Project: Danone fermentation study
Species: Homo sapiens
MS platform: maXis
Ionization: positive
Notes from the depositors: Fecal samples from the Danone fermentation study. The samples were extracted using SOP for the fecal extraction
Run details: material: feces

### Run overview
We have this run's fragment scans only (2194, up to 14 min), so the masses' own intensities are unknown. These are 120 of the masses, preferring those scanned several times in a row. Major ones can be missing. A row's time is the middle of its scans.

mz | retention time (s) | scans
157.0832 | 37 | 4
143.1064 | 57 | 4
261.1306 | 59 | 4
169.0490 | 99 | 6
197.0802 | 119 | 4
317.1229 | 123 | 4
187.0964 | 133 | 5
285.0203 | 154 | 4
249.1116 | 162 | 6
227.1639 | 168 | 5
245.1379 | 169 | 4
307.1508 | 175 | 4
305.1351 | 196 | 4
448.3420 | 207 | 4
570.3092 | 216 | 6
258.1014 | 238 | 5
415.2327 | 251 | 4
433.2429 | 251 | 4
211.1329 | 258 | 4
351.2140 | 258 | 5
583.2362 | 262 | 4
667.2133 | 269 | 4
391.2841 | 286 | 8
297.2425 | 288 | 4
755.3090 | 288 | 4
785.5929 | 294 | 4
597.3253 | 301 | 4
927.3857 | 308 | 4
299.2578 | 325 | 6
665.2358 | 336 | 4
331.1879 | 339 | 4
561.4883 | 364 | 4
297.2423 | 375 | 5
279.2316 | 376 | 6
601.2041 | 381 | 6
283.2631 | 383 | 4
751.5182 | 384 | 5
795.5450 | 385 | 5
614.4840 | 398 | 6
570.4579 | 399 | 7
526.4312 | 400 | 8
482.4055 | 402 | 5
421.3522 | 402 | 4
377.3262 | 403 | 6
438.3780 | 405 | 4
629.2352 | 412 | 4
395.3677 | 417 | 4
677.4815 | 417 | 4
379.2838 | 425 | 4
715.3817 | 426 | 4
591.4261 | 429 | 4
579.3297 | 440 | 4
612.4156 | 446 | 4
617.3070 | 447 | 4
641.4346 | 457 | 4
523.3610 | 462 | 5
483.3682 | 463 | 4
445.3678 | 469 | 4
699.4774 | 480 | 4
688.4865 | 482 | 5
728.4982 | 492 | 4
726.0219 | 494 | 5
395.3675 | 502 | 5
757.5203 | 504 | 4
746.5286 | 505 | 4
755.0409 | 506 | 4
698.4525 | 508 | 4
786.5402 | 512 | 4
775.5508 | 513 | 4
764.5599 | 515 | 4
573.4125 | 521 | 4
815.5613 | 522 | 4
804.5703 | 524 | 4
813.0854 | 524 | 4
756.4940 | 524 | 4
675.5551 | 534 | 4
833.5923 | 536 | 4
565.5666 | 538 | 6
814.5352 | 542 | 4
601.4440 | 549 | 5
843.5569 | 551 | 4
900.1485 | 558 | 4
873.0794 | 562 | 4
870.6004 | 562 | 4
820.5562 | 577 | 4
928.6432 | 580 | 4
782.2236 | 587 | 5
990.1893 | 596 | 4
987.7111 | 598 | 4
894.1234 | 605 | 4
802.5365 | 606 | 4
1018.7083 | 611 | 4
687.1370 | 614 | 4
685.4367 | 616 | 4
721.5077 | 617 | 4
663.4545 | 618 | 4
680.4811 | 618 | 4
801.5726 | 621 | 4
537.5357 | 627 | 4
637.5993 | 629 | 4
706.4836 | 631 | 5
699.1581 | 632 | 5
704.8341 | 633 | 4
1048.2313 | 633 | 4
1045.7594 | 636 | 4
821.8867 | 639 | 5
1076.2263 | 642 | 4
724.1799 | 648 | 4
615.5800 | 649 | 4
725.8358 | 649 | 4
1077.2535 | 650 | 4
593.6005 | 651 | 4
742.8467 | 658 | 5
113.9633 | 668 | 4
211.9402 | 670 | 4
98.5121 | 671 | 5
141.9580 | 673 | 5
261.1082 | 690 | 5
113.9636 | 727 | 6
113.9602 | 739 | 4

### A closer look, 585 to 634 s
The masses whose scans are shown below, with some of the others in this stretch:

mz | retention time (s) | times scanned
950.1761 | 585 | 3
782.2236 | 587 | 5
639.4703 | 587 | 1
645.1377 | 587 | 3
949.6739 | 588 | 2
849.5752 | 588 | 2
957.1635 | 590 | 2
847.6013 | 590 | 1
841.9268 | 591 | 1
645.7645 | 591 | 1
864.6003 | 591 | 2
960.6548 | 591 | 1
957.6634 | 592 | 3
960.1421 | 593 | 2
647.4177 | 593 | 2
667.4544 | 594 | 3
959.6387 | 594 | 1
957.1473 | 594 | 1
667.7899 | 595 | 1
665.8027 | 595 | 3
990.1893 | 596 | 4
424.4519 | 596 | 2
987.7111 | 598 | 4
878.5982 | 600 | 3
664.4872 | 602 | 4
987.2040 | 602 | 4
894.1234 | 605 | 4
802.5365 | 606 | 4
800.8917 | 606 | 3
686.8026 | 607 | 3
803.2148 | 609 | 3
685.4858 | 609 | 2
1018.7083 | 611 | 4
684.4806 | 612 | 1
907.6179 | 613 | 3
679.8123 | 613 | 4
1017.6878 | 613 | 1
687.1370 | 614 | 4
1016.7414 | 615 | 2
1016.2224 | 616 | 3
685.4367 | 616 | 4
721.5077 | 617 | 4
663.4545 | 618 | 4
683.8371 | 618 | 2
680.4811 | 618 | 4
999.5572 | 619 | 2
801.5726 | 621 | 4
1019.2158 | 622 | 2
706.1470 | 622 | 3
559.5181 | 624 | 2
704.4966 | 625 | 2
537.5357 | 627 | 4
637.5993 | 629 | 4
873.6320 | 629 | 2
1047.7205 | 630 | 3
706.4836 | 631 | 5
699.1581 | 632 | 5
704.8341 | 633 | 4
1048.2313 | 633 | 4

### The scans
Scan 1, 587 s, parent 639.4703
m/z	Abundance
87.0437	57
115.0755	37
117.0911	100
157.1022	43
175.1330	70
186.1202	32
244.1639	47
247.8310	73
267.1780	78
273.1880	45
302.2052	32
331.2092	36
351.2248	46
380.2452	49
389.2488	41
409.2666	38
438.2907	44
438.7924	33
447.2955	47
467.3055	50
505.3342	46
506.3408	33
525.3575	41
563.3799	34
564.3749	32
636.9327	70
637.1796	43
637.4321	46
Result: Low-mass fragments fit 117.0911 C6H13O2+, 115.0755 C6H11O2+, 87.0437 C4H7O2+.

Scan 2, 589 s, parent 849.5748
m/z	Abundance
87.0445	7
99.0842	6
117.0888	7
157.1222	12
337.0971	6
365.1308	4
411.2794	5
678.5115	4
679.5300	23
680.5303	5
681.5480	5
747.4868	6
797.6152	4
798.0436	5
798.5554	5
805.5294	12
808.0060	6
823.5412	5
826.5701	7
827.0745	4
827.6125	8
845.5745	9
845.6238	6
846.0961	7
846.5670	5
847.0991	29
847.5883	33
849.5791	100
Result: Low-mass fragments fit 157.1222 C9H17O2+, 87.0445 C4H7O2+.

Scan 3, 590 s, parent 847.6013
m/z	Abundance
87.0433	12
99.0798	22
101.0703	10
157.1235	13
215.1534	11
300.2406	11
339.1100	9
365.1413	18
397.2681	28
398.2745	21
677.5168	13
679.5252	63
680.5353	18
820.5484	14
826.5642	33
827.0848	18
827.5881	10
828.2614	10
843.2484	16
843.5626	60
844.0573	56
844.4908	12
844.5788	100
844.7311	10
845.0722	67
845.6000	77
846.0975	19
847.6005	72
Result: Low-mass fragments fit 101.0703 C4H9N2O+, 87.0433 C4H7O2+.

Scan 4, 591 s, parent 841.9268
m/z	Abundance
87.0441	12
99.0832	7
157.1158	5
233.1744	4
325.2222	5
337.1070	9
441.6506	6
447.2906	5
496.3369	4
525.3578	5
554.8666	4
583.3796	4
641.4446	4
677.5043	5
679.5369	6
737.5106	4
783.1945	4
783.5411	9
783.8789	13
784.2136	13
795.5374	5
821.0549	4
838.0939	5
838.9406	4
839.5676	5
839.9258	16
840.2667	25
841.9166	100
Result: Low-mass fragments fit 87.0441 C4H7O2+.

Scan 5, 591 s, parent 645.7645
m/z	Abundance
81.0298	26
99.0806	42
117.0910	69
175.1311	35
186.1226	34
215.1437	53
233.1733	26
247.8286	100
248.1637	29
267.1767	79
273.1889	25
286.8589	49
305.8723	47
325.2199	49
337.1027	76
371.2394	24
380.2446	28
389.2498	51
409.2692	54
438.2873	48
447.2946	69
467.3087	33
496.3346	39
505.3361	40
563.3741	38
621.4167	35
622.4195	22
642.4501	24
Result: Low-mass fragments fit 117.0910 C6H13O2+, 99.0806 C6H11O+.

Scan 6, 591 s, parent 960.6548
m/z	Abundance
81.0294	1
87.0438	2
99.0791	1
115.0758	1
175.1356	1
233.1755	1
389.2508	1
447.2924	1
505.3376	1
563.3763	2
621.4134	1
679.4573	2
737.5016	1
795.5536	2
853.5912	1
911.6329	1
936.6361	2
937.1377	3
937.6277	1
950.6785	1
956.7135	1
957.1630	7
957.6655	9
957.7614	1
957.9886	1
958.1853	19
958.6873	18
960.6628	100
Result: Low-mass fragments fit 115.0758 C6H11O2+, 87.0438 C4H7O2+.

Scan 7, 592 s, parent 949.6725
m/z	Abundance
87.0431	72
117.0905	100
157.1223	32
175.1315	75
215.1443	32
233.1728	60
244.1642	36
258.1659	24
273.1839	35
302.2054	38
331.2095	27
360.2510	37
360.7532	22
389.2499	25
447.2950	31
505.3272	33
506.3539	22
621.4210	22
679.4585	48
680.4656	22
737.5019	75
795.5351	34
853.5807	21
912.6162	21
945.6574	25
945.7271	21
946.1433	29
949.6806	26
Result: Low-mass fragments fit 157.1223 C9H17O2+.

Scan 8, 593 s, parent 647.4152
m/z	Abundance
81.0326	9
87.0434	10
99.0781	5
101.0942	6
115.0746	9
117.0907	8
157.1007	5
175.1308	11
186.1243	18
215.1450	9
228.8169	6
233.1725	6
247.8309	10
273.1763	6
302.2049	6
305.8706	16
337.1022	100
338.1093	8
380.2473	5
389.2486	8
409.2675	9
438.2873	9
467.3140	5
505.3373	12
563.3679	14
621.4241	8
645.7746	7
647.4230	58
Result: Low-mass fragments fit 157.1007 C12H13+, 117.0907 C6H13O2+, 87.0434 C4H7O2+.

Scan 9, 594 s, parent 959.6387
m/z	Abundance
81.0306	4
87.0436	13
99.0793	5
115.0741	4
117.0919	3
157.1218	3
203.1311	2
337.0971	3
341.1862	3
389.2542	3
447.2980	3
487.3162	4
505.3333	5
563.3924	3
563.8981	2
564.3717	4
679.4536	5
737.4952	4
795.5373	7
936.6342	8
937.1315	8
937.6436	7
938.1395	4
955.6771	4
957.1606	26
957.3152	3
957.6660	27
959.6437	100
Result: Low-mass fragments fit 157.1218 C9H17O2+, 87.0436 C4H7O2+.

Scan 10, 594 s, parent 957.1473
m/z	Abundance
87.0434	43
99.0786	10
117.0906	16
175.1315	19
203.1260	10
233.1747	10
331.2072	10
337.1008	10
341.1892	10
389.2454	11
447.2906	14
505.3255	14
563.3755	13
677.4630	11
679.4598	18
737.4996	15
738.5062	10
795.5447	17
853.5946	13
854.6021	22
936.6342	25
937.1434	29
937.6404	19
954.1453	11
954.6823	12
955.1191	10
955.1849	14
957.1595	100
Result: Losses from the precursor: HF to 937.1434. Low-mass fragments fit 87.0434 C4H7O2+.

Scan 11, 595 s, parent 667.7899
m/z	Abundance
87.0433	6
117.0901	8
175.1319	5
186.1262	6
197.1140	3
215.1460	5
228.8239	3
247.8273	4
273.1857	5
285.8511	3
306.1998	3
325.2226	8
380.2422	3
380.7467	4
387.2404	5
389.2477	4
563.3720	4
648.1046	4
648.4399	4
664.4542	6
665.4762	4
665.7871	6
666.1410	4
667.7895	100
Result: Reads as inorganic or metal-containing ion. This scan alone may not settle the call.

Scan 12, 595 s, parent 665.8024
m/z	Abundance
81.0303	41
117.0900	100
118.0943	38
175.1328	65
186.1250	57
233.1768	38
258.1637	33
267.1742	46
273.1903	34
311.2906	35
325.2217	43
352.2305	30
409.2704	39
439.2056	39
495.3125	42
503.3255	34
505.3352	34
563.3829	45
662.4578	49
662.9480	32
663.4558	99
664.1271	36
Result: Reads as inorganic or metal-containing ion. This scan alone may not settle the call.

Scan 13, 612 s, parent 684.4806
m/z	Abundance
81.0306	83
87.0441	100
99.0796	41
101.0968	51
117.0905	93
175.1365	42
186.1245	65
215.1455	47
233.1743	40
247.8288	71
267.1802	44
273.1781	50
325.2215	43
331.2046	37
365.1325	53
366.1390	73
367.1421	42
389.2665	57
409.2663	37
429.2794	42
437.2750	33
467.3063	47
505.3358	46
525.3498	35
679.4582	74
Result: Ion formula probably C34H71NO10P+.

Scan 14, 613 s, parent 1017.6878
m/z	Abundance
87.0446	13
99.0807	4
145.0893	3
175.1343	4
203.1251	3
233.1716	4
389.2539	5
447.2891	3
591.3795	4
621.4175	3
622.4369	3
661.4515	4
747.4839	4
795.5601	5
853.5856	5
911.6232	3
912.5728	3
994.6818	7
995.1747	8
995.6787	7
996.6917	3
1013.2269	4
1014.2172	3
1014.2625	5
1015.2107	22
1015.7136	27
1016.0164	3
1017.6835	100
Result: Low-mass fragments fit 99.0807 C6H11O+, 87.0446 C4H7O2+.

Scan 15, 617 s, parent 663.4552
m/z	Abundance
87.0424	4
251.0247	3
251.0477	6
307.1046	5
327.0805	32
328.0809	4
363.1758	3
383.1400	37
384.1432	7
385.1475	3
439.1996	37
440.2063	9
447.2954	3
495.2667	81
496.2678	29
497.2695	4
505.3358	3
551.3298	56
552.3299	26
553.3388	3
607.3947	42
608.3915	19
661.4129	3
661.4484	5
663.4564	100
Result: Neutral formula C42H63O4P ([M+H]+); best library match Tris(2,4-di-tert-butylphenyl)phosphate, SMILES CC(C)(C)c1ccc(OP(=O)(Oc2ccc(C(C)(C)C)cc2C(C)(C)C)Oc2ccc(C(C)(C)C)cc2C(C)(C)C)c(C(C)(C)C)c1.
Peak formulas, by exact mass: 383.1400 C22H24O4P+; 495.2667 C30H40O4P+; 551.3298 C34H48O4P+; 663.4564 C42H64O4P+ precursor

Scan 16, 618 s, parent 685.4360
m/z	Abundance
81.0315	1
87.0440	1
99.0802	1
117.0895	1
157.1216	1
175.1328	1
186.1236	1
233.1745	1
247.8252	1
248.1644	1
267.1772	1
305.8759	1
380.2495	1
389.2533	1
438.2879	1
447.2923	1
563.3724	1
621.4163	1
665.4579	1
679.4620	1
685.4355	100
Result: Comes out with scan 15, and together they fit one molecule, C42H63O4P, as [M+H]+ there and [M+Na]+ here. The ion is then C42H63NaO4P+.

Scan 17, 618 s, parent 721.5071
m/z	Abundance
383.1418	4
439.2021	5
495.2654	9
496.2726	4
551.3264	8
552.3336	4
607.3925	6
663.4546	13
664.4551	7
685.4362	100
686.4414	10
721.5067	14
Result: Ion formula probably C44H70N2O4P+. This ion alone may not settle the call. Some main peaks are unassigned, so the spectrum may be mixed.

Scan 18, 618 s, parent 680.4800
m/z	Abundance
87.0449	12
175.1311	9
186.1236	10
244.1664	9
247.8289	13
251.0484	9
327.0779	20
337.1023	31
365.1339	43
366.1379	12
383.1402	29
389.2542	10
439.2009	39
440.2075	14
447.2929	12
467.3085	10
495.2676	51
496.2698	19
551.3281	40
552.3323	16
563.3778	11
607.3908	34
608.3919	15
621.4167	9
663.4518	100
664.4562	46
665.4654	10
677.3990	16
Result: Comes out with scan 15, and the two masses fit one molecule, C42H63O4P, as [M+H]+ there and [M+NH4]+ here. [M+NH4]+ of C42H63O4P, probably Tris(2,4-di-tert-butylphenyl)phosphate, CC(C)(C)c1ccc(OP(=O)(Oc2ccc(C(C)(C)C)cc2C(C)(C)C)Oc2ccc(C(C)(C)C)cc2C(C)(C)C)c(C(C)(C)C)c1.

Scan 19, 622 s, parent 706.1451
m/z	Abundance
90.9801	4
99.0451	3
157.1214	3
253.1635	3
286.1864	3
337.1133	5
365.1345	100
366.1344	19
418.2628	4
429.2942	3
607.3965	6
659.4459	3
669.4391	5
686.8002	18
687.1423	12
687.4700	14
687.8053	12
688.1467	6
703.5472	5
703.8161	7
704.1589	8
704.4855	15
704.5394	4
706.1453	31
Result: No confident match or formula.

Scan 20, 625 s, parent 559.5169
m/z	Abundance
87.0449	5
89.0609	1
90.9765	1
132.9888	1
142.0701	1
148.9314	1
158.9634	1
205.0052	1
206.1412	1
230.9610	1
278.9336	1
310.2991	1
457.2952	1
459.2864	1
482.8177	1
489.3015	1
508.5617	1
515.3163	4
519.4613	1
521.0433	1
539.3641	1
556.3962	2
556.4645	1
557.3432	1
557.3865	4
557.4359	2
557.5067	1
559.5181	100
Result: Ion formula probably C34H68N2NaO2+. This ion alone may not settle the call.

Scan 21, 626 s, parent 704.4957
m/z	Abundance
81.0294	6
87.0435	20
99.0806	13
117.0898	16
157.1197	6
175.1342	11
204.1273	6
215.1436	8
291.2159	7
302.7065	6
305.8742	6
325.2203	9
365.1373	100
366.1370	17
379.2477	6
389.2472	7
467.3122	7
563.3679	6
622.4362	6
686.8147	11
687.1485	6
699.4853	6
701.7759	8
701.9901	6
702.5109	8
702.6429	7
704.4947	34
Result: Low-mass fragments fit 99.0806 C6H11O+, 87.0435 C4H7O2+.

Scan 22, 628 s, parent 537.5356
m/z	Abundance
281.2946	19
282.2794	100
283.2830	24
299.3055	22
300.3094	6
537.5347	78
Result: Tentatively N-[2-(hexadecanoylamino)ethyl]hexadecanamide, CCCCCCCCCCCCCCCC(=O)NCCNC(=O)CCCCCCCCCCCCCCC or a related isomer (C34H68N2O2, [M+H]+). Class: Fatty Acyls.
Peak formulas, by exact mass: 281.2946 C18H37N2+; 282.2794 C18H36NO+; 299.3055 C18H39N2O+; 537.5347 C34H69N2O2+ precursor

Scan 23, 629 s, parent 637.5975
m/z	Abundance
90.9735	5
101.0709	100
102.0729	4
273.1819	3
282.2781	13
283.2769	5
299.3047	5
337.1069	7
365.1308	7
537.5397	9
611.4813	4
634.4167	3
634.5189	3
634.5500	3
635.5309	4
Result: Reads as inorganic or metal-containing ion. This scan alone may not settle the call.

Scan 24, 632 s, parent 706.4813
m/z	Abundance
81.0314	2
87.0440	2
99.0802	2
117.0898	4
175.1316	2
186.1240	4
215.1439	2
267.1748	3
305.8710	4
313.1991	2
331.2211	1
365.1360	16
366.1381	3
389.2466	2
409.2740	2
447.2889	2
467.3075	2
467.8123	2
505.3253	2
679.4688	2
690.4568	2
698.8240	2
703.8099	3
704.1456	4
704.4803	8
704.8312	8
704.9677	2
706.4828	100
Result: Losses from the precursor: HCN to 679.4688. Low-mass fragments fit 99.0802 C6H11O+, 87.0440 C4H7O2+.

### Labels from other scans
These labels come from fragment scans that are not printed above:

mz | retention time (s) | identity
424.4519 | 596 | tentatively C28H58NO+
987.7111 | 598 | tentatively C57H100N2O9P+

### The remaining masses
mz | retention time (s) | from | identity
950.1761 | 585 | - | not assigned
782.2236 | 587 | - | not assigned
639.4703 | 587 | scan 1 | not assigned
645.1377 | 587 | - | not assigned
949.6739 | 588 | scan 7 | not assigned
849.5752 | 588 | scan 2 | not assigned
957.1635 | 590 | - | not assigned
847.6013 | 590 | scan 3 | not assigned
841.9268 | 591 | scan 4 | not assigned
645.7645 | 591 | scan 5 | not assigned
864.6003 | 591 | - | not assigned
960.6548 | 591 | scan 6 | not assigned
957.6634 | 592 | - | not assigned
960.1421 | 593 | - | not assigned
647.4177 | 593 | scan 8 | not assigned
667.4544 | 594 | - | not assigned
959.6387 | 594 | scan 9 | not assigned
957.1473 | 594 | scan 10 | not assigned
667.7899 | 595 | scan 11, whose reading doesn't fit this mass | not assigned
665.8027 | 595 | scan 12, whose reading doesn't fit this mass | not assigned
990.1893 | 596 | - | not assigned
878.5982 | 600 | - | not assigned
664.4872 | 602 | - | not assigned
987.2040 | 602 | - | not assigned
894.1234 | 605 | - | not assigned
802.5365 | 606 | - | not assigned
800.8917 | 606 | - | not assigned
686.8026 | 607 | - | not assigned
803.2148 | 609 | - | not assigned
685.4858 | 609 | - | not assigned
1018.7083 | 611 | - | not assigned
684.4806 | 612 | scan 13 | tentatively C34H71NO10P+
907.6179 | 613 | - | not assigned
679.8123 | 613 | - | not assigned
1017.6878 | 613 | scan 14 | not assigned
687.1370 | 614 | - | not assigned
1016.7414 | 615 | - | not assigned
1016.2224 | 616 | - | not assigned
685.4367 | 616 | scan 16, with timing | probably [M+Na]+ of the molecule that gives 663.4545 (putatively Tris(2,4-di-tert-butylphenyl)phosphate), usually a lab contaminant
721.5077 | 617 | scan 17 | tentatively C44H70N2O4P+ (the spectrum may be mixed)
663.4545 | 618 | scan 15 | putatively Tris(2,4-di-tert-butylphenyl)phosphate, C42H63O4P [M+H]+, usually a lab contaminant
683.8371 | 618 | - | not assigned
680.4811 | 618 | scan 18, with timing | probably [M+NH4]+ of the molecule that gives 663.4545 (putatively Tris(2,4-di-tert-butylphenyl)phosphate), usually a lab contaminant
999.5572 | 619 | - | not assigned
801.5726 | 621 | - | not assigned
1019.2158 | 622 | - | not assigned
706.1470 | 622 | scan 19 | not assigned
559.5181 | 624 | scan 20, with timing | probably [M+Na]+ of the molecule that gives 537.5357 (tentatively N-[2-(hexadecanoylamino)ethyl]hexadecanamide or an isomer), usually a lab contaminant
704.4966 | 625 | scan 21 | not assigned
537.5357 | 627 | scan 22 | tentatively N-[2-(hexadecanoylamino)ethyl]hexadecanamide or an isomer, C34H68N2O2 [M+H]+, usually a lab contaminant
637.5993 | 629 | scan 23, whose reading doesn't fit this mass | not assigned
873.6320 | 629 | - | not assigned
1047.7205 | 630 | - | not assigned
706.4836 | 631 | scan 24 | not assigned
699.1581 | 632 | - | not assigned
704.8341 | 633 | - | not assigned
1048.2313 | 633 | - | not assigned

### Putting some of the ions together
- At 618 s, 3 masses probably come from one molecule, putatively Tris(2,4-di-tert-butylphenyl)phosphate (C42H63O4P), usually a lab contaminant: 663.4545 [M+H]+, 685.4367 [M+Na]+ and 680.4811 [M+NH4]+.
- At 627 s, 2 masses probably come from one molecule, tentatively N-[2-(hexadecanoylamino)ethyl]hexadecanamide or an isomer (C34H68N2O2), usually a lab contaminant: 537.5357 [M+H]+ and 559.5181 [M+Na]+.